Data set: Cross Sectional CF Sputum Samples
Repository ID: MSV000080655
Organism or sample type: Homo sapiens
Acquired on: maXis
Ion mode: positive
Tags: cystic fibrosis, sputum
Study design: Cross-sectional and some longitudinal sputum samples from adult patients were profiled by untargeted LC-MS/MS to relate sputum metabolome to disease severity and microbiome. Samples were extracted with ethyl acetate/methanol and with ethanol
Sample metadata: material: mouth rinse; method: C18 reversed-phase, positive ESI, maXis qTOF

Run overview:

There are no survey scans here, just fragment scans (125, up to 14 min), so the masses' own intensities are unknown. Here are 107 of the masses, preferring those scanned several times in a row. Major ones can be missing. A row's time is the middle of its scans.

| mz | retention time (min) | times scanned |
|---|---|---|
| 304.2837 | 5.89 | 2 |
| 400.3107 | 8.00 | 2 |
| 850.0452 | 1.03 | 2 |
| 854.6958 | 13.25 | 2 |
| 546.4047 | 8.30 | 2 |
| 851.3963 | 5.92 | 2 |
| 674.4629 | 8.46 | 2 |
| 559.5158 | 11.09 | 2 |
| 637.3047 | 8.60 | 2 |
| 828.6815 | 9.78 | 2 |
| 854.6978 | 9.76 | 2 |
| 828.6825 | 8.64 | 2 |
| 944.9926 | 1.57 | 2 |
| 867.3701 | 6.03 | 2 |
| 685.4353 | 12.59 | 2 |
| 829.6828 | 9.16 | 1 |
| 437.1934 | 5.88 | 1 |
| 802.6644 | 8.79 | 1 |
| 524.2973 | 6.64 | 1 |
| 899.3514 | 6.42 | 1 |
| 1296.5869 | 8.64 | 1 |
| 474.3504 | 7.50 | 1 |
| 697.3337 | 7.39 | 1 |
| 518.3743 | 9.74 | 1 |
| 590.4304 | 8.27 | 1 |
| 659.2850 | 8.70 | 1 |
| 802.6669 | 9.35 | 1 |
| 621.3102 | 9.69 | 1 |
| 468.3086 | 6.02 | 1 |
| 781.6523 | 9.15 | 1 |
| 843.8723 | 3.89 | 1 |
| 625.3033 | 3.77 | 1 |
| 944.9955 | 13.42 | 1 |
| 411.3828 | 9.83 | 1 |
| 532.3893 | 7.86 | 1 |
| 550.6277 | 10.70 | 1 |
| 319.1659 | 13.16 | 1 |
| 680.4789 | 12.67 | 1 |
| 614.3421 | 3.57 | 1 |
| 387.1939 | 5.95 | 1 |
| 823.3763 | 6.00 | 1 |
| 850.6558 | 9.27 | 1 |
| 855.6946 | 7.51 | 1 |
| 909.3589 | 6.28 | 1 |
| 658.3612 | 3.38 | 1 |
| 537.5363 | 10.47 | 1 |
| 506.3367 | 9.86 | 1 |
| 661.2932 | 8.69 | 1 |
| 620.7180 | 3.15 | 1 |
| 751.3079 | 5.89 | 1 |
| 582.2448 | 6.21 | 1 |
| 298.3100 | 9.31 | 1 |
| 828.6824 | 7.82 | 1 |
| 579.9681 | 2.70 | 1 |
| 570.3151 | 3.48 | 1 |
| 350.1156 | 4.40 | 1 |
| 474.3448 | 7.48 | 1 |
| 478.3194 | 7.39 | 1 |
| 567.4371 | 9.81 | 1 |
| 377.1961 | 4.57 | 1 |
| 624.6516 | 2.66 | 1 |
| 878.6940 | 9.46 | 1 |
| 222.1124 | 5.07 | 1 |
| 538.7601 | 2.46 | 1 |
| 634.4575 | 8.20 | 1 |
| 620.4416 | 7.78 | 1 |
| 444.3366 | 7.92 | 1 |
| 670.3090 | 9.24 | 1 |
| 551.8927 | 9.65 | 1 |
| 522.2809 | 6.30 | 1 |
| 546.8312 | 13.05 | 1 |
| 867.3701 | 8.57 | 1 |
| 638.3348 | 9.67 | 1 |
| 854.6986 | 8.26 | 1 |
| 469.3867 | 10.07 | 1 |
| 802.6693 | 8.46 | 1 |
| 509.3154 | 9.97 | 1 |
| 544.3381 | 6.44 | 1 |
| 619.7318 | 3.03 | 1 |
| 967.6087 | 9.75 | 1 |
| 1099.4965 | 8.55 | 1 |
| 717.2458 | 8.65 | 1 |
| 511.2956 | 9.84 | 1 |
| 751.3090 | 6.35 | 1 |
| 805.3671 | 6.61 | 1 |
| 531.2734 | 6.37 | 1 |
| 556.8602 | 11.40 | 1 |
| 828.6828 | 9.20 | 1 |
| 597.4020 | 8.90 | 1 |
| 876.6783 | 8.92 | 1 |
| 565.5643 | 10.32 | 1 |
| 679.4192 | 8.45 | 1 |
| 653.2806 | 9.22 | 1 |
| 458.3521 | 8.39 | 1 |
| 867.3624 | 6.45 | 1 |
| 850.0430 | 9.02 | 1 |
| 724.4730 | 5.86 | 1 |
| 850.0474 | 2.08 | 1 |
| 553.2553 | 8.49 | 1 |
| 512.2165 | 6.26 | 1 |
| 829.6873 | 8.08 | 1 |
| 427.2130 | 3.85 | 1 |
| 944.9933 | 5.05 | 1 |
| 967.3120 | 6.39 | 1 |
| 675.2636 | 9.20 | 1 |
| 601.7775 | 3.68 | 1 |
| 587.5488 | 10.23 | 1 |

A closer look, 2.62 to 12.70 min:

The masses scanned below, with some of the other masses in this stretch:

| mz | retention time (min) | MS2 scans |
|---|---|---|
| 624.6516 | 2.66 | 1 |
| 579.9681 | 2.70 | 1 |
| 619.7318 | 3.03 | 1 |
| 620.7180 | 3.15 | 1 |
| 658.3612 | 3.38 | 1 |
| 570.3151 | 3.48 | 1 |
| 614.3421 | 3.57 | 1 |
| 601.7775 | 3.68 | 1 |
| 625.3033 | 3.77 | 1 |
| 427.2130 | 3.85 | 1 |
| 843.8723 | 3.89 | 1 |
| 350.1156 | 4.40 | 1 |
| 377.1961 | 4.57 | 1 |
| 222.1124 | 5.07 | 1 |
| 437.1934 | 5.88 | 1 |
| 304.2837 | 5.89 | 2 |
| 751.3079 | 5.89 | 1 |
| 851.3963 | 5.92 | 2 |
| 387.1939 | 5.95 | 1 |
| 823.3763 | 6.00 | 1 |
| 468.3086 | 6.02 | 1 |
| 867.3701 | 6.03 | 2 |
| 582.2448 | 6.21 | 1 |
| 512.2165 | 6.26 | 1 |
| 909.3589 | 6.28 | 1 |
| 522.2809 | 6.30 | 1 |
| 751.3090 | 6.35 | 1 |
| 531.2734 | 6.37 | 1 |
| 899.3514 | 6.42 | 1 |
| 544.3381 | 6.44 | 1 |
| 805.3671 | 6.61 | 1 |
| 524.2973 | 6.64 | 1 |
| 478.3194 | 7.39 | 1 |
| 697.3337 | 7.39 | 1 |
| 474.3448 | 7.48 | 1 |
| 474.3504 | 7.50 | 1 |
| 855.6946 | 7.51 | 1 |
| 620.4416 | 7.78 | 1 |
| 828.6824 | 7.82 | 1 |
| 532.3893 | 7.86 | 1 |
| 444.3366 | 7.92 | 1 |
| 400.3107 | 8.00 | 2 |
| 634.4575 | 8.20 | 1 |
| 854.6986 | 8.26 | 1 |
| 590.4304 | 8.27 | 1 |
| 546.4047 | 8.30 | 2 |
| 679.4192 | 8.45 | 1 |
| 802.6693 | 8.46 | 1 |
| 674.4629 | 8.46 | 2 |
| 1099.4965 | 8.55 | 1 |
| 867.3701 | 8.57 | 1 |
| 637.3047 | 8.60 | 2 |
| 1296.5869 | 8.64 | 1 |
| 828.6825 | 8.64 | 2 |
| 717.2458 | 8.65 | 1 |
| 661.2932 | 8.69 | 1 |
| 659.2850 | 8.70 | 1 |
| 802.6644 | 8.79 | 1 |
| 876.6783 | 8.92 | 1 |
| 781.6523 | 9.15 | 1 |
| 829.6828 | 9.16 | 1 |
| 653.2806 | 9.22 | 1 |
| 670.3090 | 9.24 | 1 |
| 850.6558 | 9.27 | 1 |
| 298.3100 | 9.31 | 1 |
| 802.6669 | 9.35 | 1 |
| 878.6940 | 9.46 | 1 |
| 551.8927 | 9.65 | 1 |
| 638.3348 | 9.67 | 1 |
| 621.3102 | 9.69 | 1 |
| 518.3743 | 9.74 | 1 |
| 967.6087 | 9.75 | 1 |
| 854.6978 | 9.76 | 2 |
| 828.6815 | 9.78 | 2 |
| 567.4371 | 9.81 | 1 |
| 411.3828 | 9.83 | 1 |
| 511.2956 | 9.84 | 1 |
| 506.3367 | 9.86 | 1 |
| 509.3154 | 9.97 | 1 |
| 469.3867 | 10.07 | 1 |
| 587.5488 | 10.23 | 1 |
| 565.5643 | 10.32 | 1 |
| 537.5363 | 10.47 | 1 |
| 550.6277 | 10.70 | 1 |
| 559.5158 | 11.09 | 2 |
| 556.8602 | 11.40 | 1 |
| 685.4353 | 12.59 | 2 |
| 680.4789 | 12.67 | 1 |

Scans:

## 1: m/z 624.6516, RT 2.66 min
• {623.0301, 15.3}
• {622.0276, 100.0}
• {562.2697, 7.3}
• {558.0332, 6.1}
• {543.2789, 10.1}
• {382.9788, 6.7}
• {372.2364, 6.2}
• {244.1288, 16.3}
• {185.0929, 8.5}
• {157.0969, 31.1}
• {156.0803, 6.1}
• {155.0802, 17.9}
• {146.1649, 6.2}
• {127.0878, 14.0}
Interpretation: Small ions: 156.0803 C11H10N+, 146.1649 C7H20N3+. No confident formula. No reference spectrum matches.

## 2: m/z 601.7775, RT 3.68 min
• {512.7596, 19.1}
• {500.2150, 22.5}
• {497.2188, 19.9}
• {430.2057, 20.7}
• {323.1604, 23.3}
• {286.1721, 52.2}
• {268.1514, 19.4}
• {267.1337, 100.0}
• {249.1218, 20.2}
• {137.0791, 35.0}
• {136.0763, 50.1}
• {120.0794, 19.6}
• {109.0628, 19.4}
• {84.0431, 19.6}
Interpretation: Small ions: 136.0763 C8H10NO+. No confident formula. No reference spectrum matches.

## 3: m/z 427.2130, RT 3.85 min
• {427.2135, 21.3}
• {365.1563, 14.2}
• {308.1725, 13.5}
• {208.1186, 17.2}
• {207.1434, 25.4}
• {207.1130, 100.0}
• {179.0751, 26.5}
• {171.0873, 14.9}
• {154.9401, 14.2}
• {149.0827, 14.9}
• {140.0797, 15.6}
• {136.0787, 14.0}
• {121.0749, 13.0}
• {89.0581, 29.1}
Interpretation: Tentatively Paliperidone, Cc1nc2n(c(=O)c1CCN1CCC(c3noc4cc(F)ccc34)CC1)CCCC2O (C23H27FN4O3, [M+H]+). Confidence 0.56. Likely class: Pyridopyrimidines.
Ranked candidates for C23H27FN4O3 [M+H]+:
- Paliperidone, Cc1nc2n(c(=O)c1CCN1CCC(c3noc4cc(F)ccc34)CC1)CCCC2O: 0.56
- 7-Hydroxyrisperidone, Cc1nc2n(c(=O)c1CCN1CCC(c3noc4cc(F)ccc34)CC1)CC(O)CC2: 0.11
- Cc1nc2n(c(=O)c1CCN1CCC(c3noc4ccc(F)cc34)CC1)CC(O)CC2 (in silico): 0.03
- not listed: 0.30
Annotated peaks:
- m/z 121.0749 C7H9N2+
- m/z 171.0873 C6H11N4O2+
- m/z 179.0751 C10H10FNO+•
- m/z 427.2135 C23H28FN4O3+ precursor

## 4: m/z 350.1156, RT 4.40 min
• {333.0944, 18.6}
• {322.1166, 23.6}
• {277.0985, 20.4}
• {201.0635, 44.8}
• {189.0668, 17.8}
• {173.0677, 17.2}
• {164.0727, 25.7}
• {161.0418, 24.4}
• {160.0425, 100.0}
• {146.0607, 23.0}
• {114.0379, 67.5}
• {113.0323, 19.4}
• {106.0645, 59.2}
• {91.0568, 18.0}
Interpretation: Tentatively Ampicillin, CC1(C)SC2C(NC(=O)C(N)c3ccccc3)C(=O)N2C1C(=O)O or a related isomer (C16H19N3O4S, [M+H]+). Confidence 0.62. Likely class: Lactams.
Annotated peaks:
- m/z 91.0568 C4H11S+
- m/z 106.0645 C7H8N+
- m/z 114.0379 C5H8NS+
- m/z 146.0607 C9H8NO+
- m/z 160.0425 C6H10NO2S+ loss of C10H10N2O2
- m/z 161.0418 C10H9S+ loss of C6H11N3O4
- m/z 189.0668 C10H9N2O2+ loss of C6H11NO2S
- m/z 277.0985 C14H17N2O2S+ loss of C2H3NO2

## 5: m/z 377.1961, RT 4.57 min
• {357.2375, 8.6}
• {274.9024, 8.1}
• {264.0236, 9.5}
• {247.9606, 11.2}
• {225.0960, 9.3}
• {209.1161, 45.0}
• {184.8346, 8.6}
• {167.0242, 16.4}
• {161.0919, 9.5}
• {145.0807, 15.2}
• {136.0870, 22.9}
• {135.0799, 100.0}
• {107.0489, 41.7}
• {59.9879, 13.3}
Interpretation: [M+H]+ of C21H28O6, probably Bisphenol A bis(2,3-dihydroxypropyl) ether, CC(C)(c1ccc(OCC(O)CO)cc1)c1ccc(OCC(O)CO)cc1. This scan alone may not settle the call. Confidence 0.78.
Ranked candidates for C21H28O6 [M+H]+:
- Bisphenol A bis(2,3-dihydroxypropyl) ether, CC(C)(c1ccc(OCC(O)CO)cc1)c1ccc(OCC(O)CO)cc1: 0.78
- not listed: 0.22
Annotated peaks:
- m/z 107.0489 C7H7O+
- m/z 135.0799 C9H11O+
- m/z 209.1161 C12H17O3+ loss of C9H12O3

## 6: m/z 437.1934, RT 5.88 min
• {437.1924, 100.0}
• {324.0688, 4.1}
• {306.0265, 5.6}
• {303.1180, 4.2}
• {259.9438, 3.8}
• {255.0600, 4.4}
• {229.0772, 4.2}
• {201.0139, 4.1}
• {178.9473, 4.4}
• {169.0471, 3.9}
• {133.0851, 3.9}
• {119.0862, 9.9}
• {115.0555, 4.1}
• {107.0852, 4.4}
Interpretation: Tentative composition C24H30NaO6+.

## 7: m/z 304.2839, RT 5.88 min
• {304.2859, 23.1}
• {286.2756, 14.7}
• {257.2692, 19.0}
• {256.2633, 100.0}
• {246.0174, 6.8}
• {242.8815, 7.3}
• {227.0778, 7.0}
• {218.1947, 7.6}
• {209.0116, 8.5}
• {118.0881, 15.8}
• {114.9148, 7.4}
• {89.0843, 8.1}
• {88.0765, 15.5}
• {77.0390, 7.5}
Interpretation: C17H38NO3+; most likely C17H37NO3 as [M+H]+. No structure assigned. Confidence 0.72.
Annotated peaks:
- m/z 77.0390 C6H5+
- m/z 88.0765 C4H10NO+
- m/z 256.2633 C16H34NO+ loss of CH4O2
- m/z 286.2756 C17H36NO2+ loss of H2O
- m/z 304.2859 C17H38NO3+ precursor

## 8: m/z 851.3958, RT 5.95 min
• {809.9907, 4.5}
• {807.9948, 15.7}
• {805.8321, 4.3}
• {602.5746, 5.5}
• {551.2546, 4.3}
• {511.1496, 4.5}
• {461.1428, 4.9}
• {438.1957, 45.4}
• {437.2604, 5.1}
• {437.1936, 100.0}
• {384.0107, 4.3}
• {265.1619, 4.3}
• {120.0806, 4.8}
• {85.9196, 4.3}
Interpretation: Tentative composition C48H60NaO12+. This scan alone may not settle the call. Confidence 0.77.
Annotated peaks:
- m/z 551.2546 C37H36NaO3+

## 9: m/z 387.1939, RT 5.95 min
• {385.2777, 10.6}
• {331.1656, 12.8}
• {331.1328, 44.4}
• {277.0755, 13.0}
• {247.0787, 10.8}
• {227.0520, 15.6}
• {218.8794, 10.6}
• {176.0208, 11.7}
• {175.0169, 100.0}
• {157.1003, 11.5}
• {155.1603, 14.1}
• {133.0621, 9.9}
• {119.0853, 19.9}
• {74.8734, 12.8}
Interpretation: Mass differences fit C4H8 to 331.1328. Small ions: 119.0853 C9H11+. No confident formula. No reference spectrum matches.

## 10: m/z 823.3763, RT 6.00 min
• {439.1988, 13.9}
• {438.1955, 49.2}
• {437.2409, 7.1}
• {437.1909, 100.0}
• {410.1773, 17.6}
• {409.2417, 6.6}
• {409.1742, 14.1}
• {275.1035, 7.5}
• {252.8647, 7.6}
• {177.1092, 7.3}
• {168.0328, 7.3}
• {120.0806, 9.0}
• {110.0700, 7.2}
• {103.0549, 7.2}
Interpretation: Small ions: 120.0806 C8H10N+, 103.0549 C8H7+. No confident formula. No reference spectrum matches.

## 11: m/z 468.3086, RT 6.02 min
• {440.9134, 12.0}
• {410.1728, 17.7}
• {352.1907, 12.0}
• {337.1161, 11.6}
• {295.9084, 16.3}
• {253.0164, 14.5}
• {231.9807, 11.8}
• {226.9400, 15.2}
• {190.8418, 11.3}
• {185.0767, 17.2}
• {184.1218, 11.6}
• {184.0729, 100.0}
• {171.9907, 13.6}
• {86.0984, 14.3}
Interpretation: Tentative composition C22H47NO7P+.

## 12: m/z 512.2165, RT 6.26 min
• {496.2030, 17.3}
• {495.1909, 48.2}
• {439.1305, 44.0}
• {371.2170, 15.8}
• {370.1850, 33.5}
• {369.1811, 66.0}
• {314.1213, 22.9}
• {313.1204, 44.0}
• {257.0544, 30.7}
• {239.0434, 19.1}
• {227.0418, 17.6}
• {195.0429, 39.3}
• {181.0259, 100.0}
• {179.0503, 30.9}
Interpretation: Mass differences fit NH3 to 495.1909. Formula candidates: C25H35N3NaO5S+, score 0.12. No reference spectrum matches.

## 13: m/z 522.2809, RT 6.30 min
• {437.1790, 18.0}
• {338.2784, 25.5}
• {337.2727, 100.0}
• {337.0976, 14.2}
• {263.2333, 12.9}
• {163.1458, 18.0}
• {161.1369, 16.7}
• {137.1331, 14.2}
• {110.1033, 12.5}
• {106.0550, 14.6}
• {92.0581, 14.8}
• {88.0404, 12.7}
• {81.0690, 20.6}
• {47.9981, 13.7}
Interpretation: Tentative composition C24H45NO9P+.

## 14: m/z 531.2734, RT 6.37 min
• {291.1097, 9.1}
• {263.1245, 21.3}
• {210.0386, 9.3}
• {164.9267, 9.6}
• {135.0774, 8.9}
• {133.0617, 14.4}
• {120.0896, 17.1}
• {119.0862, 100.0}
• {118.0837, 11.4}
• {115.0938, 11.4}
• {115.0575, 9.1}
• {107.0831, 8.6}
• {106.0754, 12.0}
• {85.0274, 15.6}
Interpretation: Small ions: 119.0862 C9H11+. No confident formula. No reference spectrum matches.

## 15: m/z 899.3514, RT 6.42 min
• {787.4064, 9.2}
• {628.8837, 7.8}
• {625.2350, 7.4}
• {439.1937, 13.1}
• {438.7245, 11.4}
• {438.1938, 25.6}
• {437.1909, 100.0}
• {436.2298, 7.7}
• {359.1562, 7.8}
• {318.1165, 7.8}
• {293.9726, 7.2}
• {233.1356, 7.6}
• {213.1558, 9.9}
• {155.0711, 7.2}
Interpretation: Small ions: 155.0711 C8H11O3+. No confident formula. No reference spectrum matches.

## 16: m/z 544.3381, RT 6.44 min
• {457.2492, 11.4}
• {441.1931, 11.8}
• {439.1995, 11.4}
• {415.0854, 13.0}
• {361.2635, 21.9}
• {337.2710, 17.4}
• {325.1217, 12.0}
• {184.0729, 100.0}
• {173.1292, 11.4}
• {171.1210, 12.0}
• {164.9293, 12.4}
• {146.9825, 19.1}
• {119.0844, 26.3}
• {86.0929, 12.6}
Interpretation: Tentative composition C28H51NO7P+. Some main peaks are unassigned, so the spectrum may be mixed.

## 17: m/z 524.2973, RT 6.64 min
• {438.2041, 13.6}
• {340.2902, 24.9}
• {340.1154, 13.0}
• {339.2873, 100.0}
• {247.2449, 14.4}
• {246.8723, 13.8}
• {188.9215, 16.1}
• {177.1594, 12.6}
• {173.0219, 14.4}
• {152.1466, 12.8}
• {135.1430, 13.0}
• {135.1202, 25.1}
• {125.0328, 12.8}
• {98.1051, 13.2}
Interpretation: A weak lead: LPS 18:1, C24H46NO9P, [M+H]+.

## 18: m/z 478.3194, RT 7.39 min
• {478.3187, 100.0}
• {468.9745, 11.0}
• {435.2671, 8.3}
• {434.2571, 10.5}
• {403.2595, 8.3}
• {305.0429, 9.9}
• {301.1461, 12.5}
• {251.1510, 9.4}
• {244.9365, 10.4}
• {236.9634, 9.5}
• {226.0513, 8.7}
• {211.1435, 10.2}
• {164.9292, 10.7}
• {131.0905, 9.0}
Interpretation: Tentative composition C33H40N3+. This scan alone may not settle the call.

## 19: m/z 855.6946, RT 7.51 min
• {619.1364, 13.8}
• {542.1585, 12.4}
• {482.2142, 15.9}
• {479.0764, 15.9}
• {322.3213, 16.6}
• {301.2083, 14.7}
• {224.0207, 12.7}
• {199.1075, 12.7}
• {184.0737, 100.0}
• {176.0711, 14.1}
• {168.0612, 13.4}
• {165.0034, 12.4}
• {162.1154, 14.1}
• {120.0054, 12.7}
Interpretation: Tentative composition C49H96N2O7P+.

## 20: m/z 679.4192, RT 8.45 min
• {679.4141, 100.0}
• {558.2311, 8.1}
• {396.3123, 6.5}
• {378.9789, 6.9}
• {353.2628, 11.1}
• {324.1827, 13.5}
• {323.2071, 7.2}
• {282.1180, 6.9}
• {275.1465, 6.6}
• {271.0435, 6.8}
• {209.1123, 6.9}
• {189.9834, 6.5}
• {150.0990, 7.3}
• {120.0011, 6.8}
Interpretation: Tentative composition C39H60NaO8+. This ion alone may not settle the call.

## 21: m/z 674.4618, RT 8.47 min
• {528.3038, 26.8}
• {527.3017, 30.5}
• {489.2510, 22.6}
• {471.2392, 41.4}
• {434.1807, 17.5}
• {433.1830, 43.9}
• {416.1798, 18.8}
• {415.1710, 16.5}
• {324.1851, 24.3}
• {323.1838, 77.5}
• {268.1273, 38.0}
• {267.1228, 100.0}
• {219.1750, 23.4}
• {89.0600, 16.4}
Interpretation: [M+NH4]+ of C39H60O8, probably CC(C)(C)c1cc(CCC(=O)OCC(CO)(CO)COC(=O)CCc2cc(C(C)(C)C)c(O)c(C(C)(C)C)c2)cc(C(C)(C)C)c1O. Confidence 0.73.
Ranked candidates for C39H60O8 [M+NH4]+:
- CC(C)(C)c1cc(CCC(=O)OCC(CO)(CO)COC(=O)CCc2cc(C(C)(C)C)c(O)c(C(C)(C)C)c2)cc(C(C)(C)C)c1O: 0.73
- not listed: 0.27
Annotated peaks:
- m/z 219.1750 C15H23O+
- m/z 267.1228 C14H19O5+
- m/z 323.1838 C18H27O5+
- m/z 433.1830 C23H29O8+
- m/z 434.1807 C22H28NO8+
- m/z 489.2510 C27H37O8+ loss of C12H27N

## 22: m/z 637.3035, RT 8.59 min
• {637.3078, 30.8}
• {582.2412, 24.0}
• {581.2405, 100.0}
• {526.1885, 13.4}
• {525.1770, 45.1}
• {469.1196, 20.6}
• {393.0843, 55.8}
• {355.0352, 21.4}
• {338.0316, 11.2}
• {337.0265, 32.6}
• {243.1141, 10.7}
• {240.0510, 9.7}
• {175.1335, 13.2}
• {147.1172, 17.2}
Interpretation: Mass differences fit C4H8 to 581.2405. Small ions: 147.1172 C11H15+. No confident formula. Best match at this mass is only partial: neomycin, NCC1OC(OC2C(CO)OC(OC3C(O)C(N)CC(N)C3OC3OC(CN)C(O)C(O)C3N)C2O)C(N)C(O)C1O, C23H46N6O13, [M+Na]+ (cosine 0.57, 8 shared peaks).

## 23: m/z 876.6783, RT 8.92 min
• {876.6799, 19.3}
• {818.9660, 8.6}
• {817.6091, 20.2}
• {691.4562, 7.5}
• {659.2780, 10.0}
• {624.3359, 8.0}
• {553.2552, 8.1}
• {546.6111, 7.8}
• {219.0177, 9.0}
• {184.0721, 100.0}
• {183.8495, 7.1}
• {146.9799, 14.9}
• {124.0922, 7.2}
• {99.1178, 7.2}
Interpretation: A weak lead: PC O-44:6, C52H94NO7P, [M+H]+. This scan alone may not settle the call. Confidence 0.67.
Annotated peaks:
- m/z 99.1178 C7H15+
- m/z 184.0721 C5H15NO4P+
- m/z 817.6091 C49H86O7P+ loss of C3H9N
- m/z 876.6799 C52H95NO7P+ precursor

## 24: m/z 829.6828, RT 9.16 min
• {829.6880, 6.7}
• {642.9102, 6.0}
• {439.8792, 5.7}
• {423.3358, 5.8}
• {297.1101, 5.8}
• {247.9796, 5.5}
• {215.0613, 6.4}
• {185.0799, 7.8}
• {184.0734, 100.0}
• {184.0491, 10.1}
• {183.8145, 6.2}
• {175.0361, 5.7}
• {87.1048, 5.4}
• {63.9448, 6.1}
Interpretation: A weak lead: PC O-40:2, C48H94NO7P, [M+H]+. What was isolated is the M+1 isotope of that ion. Confidence 0.54.

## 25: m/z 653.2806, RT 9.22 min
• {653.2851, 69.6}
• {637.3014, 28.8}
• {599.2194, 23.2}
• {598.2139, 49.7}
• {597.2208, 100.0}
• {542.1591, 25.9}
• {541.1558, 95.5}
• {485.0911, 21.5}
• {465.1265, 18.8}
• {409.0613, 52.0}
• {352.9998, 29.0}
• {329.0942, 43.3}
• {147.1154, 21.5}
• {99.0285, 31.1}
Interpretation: Mass differences fit C4H8 to 597.2208. No confident formula. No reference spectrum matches.

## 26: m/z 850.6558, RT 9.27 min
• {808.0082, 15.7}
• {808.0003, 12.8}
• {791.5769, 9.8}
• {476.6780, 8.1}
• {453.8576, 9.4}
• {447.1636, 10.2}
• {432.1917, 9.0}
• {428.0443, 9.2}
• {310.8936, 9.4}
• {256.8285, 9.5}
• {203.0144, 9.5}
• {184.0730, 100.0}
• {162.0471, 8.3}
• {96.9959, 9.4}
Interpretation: Tentative composition C50H91NO7P+. What was isolated is the M+2 isotope of that ion. Confidence 0.52.

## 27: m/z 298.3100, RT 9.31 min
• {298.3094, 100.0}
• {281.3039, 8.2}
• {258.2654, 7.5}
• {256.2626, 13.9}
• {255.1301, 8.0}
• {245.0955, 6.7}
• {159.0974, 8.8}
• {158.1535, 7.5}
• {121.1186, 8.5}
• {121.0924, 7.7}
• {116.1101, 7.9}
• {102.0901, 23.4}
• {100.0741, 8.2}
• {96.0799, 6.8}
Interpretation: C19H40NO+; most likely C19H39NO as [M+H]+. No structure assigned.

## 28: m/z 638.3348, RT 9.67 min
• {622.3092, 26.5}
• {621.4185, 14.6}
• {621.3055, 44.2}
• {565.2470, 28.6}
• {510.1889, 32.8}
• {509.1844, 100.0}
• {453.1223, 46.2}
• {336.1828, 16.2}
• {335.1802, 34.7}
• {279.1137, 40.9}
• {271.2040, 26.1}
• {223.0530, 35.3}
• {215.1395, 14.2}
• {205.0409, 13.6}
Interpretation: Tentative composition C33H54NO7P2+. This ion alone may not settle the call. Confidence 0.87.
Annotated peaks:
- m/z 271.2040 C19H27O+
- m/z 335.1802 C26H23+
- m/z 453.1223 C21H27O7P2+ loss of C12H27N
- m/z 509.1844 C25H35O7P2+ loss of C8H19N
- m/z 565.2470 C29H43O7P2+ loss of C4H11N
- m/z 622.3092 C32H50NO7P2+ loss of CH4

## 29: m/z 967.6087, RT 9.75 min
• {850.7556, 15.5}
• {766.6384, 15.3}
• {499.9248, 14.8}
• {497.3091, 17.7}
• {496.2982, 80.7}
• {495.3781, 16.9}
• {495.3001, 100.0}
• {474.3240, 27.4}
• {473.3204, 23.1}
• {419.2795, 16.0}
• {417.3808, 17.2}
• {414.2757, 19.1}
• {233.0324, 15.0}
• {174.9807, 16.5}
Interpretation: Tentative composition C52H91N2O10S2+. Confidence 0.54.
Annotated peaks:
- m/z 174.9807 C4H3N2O4S+
- m/z 233.0324 C5H13O8S+
- m/z 496.2982 C37H38N+

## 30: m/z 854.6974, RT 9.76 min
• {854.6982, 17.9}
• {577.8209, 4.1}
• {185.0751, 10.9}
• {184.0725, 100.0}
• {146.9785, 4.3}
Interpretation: Tentative composition C50H97NO7P+. Confidence 0.57.
Annotated peaks:
- m/z 184.0725 C5H15NO4P+
- m/z 854.6982 C50H97NO7P+ precursor

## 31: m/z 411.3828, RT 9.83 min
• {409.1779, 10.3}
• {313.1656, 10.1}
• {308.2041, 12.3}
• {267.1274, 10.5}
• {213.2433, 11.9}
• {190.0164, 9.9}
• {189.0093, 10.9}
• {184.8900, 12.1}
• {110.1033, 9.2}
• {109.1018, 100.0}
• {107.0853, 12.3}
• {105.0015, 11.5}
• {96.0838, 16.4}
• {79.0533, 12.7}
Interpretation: Tentative composition C26H51O3+. Confidence 0.68.
Ranked candidates for C26H50O3 [M+H]+:
- 6-(oxiran-2-yl)hexyl octadecanoate, CCCCCCCCCCCCCCCCCC(=O)OCCCCCCC1CO1: 0.08
- octyl (Z,12R)-12-hydroxyoctadec-9-enoate, CCCCCCCCOC(=O)CCCCCCCC=CCC(O)CCCCCC: 0.05
- 2-ethylhexyl 8-(3-octyloxiran-2-yl)octanoate, CCCCCCCCC1OC1CCCCCCCC(=O)OCC(CC)CCCC: 0.04
- not listed: 0.83
Annotated peaks:
- m/z 79.0533 C6H7+
- m/z 107.0853 C8H11+
- m/z 109.1018 C8H13+

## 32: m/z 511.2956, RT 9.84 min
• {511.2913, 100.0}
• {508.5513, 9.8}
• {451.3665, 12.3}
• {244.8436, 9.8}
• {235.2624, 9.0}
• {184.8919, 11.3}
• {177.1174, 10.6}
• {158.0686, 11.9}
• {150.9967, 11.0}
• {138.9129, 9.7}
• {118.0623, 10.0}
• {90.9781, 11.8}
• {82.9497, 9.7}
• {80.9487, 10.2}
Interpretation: Tentative composition C31H40N2NaO3+. This ion alone may not settle the call.

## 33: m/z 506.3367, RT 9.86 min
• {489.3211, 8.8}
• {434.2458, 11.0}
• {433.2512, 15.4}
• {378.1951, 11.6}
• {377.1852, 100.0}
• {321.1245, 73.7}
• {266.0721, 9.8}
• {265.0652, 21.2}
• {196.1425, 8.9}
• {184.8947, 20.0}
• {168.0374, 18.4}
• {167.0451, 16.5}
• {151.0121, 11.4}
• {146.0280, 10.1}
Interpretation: Tentative composition C31H44N3O3+. Confidence 0.79.
Annotated peaks:
- m/z 167.0451 C7H7N2O3+
- m/z 321.1245 C19H17N2O3+ loss of C12H27N
- m/z 377.1852 C23H25N2O3+ loss of C8H19N
- m/z 378.1951 C23H26N2O3+•
- m/z 433.2512 C27H33N2O3+ loss of C4H11N
- m/z 434.2458 C26H32N3O3+ loss of C5H12

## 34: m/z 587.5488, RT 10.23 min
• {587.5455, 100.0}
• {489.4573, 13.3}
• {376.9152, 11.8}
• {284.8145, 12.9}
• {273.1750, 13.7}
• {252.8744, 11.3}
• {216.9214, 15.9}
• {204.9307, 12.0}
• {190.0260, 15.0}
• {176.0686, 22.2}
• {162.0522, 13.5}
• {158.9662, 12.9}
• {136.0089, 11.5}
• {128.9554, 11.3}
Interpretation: Tentative composition C36H72N2NaO2+. This ion alone may not settle the call.

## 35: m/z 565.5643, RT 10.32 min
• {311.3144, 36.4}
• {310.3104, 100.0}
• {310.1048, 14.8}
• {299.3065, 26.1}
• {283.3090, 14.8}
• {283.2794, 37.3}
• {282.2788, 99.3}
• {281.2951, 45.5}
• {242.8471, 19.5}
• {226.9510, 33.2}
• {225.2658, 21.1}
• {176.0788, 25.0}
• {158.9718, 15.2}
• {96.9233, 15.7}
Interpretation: Tentative composition C36H73N2O2+. This scan alone may not settle the call. Some main peaks are unassigned, so the spectrum may be mixed.

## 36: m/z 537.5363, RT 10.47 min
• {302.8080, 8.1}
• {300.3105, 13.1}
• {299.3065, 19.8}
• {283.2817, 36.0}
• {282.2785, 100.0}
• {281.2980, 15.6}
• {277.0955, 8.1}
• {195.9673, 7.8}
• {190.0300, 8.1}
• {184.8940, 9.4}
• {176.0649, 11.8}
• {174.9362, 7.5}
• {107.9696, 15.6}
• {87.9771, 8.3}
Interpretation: Tentative composition C34H69N2O2+. Confidence 0.57.
Ranked candidates for C34H68N2O2 [M+H]+:
- N-[2-(hexadecanoylamino)ethyl]hexadecanamide, CCCCCCCCCCCCCCCC(=O)NCCNC(=O)CCCCCCCCCCCCCCC: 0.29
- not listed: 0.71
Annotated peaks:
- m/z 282.2785 C18H36NO+
- m/z 299.3065 C18H39N2O+

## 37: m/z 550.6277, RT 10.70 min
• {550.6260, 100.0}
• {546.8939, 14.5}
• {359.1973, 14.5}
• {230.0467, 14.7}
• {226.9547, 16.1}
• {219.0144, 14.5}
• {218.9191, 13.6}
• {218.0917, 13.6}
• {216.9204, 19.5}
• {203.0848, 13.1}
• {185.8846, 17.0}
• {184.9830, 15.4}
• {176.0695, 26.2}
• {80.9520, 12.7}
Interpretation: Tentative composition C38H80N+. Some main peaks are unassigned, so the spectrum may be mixed.

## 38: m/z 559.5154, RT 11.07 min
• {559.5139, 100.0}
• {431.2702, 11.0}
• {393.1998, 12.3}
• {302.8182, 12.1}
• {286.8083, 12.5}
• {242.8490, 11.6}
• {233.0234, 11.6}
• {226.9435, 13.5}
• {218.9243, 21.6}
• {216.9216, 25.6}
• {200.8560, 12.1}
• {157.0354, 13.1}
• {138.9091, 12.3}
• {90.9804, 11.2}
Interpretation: Tentative composition C34H68N2NaO2+. This ion alone may not settle the call. Some main peaks are unassigned, so the spectrum may be mixed.

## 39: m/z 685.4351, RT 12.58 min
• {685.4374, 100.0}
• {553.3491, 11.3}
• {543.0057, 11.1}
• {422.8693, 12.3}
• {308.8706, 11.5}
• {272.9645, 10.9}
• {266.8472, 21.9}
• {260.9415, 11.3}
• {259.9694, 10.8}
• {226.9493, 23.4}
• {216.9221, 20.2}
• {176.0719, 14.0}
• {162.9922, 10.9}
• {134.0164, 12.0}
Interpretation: Composition C42H63NaO4P+; not identified further. This ion alone may not settle the call. Some main peaks are unassigned, so the spectrum may be mixed.

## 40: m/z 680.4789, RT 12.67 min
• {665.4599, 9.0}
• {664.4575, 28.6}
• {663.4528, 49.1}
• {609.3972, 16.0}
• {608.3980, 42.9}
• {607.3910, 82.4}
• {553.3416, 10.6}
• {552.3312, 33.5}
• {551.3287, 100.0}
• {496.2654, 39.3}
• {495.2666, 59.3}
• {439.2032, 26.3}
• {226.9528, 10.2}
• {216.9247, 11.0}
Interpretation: [M+NH4]+ of C42H63O4P, probably Tris(2,4-di-tert-butylphenyl)phosphate, CC(C)(C)c1ccc(OP(=O)(Oc2ccc(C(C)(C)C)cc2C(C)(C)C)Oc2ccc(C(C)(C)C)cc2C(C)(C)C)c(C(C)(C)C)c1. Confidence 0.80. Likely class: Organic phosphoric acids and derivatives.
Ranked candidates for C42H63O4P [M+NH4]+:
- Tris(2,4-di-tert-butylphenyl)phosphate, CC(C)(C)c1ccc(OP(=O)(Oc2ccc(C(C)(C)C)cc2C(C)(C)C)Oc2ccc(C(C)(C)C)cc2C(C)(C)C)c(C(C)(C)C)c1: 0.80
- not listed: 0.20
Annotated peaks:
- m/z 439.2032 C26H32O4P+
- m/z 495.2666 C30H40O4P+ loss of C12H27N
- m/z 551.3287 C34H48O4P+ loss of C8H19N
- m/z 553.3416 C34H50O4P+ loss of C8H17N
- m/z 607.3910 C38H56O4P+ loss of C4H11N
- m/z 608.3980 C38H57O4P+•
- m/z 663.4528 C42H64O4P+ loss of NH3
- m/z 664.4575 C42H65O4P+•

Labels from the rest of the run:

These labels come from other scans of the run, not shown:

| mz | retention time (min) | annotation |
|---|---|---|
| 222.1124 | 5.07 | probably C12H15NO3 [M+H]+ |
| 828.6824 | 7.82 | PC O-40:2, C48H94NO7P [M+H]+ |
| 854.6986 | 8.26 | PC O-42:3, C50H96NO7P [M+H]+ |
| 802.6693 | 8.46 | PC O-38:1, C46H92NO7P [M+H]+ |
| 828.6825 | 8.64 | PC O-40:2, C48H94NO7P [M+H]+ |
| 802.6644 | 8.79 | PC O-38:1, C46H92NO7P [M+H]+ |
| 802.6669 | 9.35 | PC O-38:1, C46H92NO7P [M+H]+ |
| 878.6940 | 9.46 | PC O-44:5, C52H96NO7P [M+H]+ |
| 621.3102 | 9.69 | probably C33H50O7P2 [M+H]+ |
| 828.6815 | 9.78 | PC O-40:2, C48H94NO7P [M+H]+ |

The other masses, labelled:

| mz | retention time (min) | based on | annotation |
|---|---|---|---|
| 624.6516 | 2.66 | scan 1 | no label |
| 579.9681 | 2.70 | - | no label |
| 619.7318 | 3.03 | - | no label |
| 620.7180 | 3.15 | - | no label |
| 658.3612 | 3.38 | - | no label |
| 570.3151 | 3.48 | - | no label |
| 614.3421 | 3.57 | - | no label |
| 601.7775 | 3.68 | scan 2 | no label |
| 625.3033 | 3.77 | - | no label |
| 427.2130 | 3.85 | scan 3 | tentatively Paliperidone, C23H27FN4O3 [M+H]+ |
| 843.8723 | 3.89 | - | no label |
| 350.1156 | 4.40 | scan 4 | tentatively Ampicillin or an isomer, C16H19N3O4S [M+H]+ |
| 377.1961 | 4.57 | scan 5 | likely Bisphenol A bis(2,3-dihydroxypropyl) ether, C21H28O6 [M+H]+, usually a lab contaminant |
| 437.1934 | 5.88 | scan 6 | tentatively C24H30NaO6+ |
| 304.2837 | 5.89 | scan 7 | probably C17H37NO3 [M+H]+ |
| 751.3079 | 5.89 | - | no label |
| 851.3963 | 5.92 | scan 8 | tentatively C48H60NaO12+ |
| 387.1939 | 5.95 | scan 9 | no label |
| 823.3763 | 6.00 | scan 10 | no label |
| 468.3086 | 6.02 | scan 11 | tentatively C22H47NO7P+ |
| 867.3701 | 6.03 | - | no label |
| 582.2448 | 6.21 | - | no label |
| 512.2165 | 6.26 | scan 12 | no label |
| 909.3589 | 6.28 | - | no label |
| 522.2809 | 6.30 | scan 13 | tentatively C24H45NO9P+ |
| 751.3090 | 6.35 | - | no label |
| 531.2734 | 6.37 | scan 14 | no label |
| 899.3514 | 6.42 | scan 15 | no label |
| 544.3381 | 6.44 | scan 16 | tentatively C28H51NO7P+ (the spectrum may be mixed) |
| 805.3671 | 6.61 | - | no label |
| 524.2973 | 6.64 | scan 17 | tentatively LPS 18:1, C24H46NO9P [M+H]+ |
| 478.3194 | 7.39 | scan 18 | tentatively C33H40N3+ |
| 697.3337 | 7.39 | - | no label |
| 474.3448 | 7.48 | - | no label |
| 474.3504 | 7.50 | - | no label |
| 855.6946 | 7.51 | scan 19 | tentatively C49H96N2O7P+ |
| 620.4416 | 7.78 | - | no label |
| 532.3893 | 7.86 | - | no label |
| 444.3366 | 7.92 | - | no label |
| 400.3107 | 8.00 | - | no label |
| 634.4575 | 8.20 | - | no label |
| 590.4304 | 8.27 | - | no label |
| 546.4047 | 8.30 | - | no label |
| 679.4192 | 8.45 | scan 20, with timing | probably [M+Na]+ of the molecule that gives 674.4629 (C39H60O8), usually a lab contaminant |
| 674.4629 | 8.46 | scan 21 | likely CC(C)(C)c1cc(CCC(=O)OCC(CO)(CO)COC(=O)CCc2cc(C(C)(C)C)c(O)c(C(C)(C)C)c2)cc(C(C)(C)C)c1O, C39H60O8 [M+NH4]+, usually a lab contaminant |
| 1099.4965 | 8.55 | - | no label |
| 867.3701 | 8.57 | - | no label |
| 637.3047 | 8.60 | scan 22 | no label |
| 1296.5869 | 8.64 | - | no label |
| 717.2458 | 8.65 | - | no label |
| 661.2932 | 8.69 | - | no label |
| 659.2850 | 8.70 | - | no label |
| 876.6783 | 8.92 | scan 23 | tentatively PC O-44:6, C52H94NO7P [M+H]+ |
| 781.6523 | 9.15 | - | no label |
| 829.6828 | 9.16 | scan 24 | perhaps an isotope peak of C48H95NO7P+ |
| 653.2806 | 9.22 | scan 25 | no label |
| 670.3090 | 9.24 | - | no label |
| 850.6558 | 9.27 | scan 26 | perhaps an isotope peak of C50H91NO7P+ |
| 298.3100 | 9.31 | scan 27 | probably C19H39NO [M+H]+ |
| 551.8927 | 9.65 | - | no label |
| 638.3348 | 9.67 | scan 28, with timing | probably [M+NH4]+ of the molecule that gives 621.3102 (C33H50O7P2) |
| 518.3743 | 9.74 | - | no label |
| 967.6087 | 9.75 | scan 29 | tentatively C52H91N2O10S2+ |
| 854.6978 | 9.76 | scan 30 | tentatively C50H97NO7P+ |
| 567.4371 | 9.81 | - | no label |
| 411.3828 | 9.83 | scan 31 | tentatively C26H51O3+ |
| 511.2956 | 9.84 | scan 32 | tentatively C31H40N2NaO3+ |
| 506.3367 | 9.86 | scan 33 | tentatively C31H44N3O3+ |
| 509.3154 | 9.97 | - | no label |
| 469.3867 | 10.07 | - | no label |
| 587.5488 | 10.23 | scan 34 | tentatively C36H72N2NaO2+ |
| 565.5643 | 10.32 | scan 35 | tentatively C36H73N2O2+ (the spectrum may be mixed) |
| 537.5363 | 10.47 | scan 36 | tentatively C34H69N2O2+ |
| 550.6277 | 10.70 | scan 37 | tentatively C38H80N+ (the spectrum may be mixed) |
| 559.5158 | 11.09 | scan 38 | tentatively C34H68N2NaO2+ (the spectrum may be mixed) |
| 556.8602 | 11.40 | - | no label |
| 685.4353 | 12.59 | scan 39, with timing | probably [M+Na]+ of the molecule that gives 680.4789 (likely Tris(2,4-di-tert-butylphenyl)phosphate), usually a lab contaminant |
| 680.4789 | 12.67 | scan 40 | likely Tris(2,4-di-tert-butylphenyl)phosphate, C42H63O4P [M+NH4]+, usually a lab contaminant |

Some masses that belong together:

- At 8.46 min, 2 masses probably come from one molecule, likely CC(C)(C)c1cc(CCC(=O)OCC(CO)(CO)COC(=O)CCc2cc(C(C)(C)C)c(O)c(C(C)(C)C)c2)cc(C(C)(C)C)c1O (C39H60O8), usually a lab contaminant: 674.4629 [M+NH4]+ and 679.4192 [M+Na]+.
- At 9.69 min, 2 masses probably come from one molecule, C33H50O7P2: 621.3102 [M+H]+ and 638.3348 [M+NH4]+.
- At 12.67 min, 2 masses probably come from one molecule, likely Tris(2,4-di-tert-butylphenyl)phosphate (C42H63O4P), usually a lab contaminant: 680.4789 [M+NH4]+ and 685.4353 [M+Na]+.